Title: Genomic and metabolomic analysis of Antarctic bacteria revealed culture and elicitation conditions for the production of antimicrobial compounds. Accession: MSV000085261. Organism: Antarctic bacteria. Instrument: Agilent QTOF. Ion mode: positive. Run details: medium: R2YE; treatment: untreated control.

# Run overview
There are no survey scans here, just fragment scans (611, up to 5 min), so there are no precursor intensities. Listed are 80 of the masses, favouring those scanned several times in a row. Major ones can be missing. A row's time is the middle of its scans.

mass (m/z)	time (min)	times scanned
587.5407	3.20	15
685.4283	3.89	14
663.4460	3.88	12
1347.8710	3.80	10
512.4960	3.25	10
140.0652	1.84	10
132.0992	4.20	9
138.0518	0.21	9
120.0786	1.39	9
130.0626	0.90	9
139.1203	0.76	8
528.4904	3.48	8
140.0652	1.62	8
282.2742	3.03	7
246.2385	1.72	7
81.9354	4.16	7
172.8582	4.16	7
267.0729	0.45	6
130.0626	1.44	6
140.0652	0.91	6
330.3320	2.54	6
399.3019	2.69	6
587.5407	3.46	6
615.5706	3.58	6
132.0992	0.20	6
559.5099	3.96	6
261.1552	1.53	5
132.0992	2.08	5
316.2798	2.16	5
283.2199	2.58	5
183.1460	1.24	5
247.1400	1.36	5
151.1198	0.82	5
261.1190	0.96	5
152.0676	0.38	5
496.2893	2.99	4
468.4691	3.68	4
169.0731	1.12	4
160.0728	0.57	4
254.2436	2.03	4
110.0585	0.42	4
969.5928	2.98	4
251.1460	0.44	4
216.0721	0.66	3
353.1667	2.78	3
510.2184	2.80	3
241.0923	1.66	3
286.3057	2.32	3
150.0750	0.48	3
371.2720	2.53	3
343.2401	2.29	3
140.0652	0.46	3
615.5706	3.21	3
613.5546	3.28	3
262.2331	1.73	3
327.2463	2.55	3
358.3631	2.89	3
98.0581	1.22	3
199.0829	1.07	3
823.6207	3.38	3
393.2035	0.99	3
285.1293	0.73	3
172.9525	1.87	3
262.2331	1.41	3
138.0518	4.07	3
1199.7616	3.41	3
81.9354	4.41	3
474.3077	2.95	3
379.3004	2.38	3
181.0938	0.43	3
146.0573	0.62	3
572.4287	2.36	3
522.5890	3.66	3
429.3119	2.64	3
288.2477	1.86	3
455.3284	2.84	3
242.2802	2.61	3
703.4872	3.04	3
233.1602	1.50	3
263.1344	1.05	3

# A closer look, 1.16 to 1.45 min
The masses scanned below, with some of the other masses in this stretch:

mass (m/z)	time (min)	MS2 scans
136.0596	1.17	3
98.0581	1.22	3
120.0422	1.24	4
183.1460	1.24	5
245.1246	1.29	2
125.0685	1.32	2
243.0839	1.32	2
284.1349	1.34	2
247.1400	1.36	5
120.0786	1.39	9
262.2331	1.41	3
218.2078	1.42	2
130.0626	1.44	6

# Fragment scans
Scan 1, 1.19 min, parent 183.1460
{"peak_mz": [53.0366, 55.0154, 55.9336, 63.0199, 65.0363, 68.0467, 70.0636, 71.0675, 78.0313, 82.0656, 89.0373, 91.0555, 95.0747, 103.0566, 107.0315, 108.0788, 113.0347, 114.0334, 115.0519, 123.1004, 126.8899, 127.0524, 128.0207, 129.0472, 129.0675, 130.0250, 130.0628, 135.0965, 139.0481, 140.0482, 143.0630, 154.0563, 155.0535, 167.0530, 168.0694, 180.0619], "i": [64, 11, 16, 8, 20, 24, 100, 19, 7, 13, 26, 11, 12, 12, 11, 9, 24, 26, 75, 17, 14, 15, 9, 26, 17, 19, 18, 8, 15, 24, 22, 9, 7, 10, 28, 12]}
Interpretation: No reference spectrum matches. No formula scored well. Fragments with one fitting formula: 70.0636 C4H8N+. Often a marker: 70.0636 (proline immonium); isomers are possible.

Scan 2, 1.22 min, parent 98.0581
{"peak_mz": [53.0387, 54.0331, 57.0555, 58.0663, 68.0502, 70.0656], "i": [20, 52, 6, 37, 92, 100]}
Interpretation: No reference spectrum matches. No formula scored well. Fragments with one fitting formula: 58.0663 C3H8N+, 54.0331 C3H4N+.

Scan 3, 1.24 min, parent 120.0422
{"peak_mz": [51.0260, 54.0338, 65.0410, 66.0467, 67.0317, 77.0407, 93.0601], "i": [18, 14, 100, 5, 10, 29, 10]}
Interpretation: Best ion formula, uncertain: C5H7NNaO+. Another ion of the same compound would help confirm this. Much of the strong signal is not assigned to this ion.

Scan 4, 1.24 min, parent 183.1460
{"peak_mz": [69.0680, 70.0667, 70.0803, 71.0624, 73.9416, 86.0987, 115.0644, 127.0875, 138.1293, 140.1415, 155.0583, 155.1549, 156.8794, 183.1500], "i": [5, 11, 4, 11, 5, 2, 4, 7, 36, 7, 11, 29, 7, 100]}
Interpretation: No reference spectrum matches. No formula scored well. Precursor loses HNCO to 140.1415. Fragments with one fitting formula: 140.1415 C9H18N+.

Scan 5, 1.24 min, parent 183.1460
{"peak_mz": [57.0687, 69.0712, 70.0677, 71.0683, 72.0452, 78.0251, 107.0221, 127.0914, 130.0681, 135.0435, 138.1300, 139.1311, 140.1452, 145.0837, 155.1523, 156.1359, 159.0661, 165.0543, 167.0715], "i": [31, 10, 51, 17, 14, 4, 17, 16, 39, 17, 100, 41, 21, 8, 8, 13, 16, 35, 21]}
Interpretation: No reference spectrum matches. No formula scored well. Precursor loses HCN to 156.1359. Fragments with one fitting formula: 155.1523 C9H19N2+, 57.0687 C4H9+.

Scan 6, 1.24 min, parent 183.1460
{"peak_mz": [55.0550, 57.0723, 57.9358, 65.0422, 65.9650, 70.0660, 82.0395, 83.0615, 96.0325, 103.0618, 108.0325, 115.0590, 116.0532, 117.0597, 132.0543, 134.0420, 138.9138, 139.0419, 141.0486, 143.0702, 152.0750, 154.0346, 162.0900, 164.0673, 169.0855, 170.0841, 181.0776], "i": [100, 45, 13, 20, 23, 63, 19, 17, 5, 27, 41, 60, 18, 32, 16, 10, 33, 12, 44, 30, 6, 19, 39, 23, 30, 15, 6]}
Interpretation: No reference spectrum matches. No formula scored well.

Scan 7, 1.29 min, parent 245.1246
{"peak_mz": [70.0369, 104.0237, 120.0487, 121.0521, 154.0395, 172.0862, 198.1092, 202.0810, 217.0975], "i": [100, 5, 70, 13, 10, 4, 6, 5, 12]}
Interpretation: Best ion formula, uncertain: C12H18N2NaO2+. Another ion of the same compound would help confirm this.

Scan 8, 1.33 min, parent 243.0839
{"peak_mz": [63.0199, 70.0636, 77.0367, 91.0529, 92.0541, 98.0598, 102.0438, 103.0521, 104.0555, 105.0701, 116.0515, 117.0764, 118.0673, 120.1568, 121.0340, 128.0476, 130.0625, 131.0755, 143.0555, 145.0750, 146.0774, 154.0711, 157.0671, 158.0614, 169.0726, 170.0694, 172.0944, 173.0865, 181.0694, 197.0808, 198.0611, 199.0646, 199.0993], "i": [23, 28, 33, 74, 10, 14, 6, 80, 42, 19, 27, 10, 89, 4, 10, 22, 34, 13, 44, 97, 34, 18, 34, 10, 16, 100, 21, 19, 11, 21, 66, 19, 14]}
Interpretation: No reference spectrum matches. No formula scored well. Precursor loses CH3NO to 198.0611, C6H12O6 to 63.0199. Fragments with one fitting formula: 105.0701 C8H9+, 70.0636 C4H8N+. Often a marker: 70.0636 (proline immonium); isomers are possible.

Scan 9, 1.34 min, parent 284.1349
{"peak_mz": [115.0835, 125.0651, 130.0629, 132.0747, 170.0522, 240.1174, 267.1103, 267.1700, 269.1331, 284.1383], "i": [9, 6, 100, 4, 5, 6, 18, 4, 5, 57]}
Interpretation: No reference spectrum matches. No formula scored well. Precursor loses NH3 to 267.1103.

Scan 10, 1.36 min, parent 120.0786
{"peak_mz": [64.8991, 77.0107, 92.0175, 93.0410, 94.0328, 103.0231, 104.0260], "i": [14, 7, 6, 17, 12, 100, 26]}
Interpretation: Best ion formula, uncertain: C6H11NNa+. Another ion of the same compound would help confirm this.

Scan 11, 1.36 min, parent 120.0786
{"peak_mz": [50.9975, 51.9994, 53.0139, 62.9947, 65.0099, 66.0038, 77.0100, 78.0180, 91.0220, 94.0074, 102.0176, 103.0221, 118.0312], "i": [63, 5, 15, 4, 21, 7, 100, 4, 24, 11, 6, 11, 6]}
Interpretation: Best ion formula, uncertain: C6H11NNa+. Another ion of the same compound would help confirm this. Much of the strong signal is not assigned to this ion.

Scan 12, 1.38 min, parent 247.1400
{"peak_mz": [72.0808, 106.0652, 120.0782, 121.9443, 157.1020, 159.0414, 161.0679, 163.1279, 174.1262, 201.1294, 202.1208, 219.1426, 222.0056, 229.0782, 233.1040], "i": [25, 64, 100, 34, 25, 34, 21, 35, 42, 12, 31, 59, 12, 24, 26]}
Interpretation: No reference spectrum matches. No formula scored well. Fragments with one fitting formula: 106.0652 C7H8N+, 72.0808 C4H10N+.

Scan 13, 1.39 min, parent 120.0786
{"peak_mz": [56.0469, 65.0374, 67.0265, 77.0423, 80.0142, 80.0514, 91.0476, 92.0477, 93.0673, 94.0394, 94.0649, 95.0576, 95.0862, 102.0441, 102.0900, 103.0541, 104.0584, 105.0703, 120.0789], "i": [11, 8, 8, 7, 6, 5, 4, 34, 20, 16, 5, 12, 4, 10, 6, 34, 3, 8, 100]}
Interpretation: Best ion formula, uncertain: C6H11NNa+. Another ion of the same compound would help confirm this.

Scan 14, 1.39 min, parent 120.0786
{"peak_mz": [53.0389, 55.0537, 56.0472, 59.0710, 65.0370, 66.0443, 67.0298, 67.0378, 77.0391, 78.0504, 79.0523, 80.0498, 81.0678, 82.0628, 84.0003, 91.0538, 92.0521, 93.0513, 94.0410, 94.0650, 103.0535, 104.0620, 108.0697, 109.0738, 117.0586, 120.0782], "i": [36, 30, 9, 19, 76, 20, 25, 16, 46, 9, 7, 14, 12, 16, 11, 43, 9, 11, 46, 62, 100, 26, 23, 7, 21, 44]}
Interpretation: Best ion formula, uncertain: C6H11NNa+. Another ion of the same compound would help confirm this.

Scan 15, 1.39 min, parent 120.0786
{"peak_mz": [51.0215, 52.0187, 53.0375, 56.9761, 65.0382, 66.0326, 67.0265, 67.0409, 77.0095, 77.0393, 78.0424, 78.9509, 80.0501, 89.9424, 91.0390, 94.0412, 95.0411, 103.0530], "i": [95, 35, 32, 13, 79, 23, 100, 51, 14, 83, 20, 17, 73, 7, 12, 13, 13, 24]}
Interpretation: Best ion formula, uncertain: C6H11NNa+. Another ion of the same compound would help confirm this.

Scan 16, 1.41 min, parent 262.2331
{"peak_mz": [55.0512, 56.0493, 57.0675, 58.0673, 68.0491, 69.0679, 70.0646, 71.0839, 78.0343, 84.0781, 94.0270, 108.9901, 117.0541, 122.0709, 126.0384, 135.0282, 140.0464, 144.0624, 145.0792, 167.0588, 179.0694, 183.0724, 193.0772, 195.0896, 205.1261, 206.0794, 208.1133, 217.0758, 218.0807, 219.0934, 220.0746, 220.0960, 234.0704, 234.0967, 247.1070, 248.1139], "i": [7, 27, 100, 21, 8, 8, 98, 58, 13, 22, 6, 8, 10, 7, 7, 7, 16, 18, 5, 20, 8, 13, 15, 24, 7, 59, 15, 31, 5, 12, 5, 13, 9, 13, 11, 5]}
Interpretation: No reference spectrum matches. No formula scored well. Fragments with one fitting formula: 56.0493 C3H6N+.

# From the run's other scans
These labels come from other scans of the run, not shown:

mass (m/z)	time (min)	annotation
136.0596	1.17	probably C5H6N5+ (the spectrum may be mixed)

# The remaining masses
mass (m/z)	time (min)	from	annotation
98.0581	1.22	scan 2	unlabelled
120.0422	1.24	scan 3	tentatively C5H7NNaO+ (the spectrum may be mixed)
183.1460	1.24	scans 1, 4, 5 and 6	unlabelled
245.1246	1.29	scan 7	tentatively C12H18N2NaO2+
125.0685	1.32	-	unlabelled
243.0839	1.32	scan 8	unlabelled
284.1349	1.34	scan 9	unlabelled
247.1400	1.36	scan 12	unlabelled
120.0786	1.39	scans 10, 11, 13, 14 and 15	tentatively C6H11NNa+
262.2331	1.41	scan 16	unlabelled
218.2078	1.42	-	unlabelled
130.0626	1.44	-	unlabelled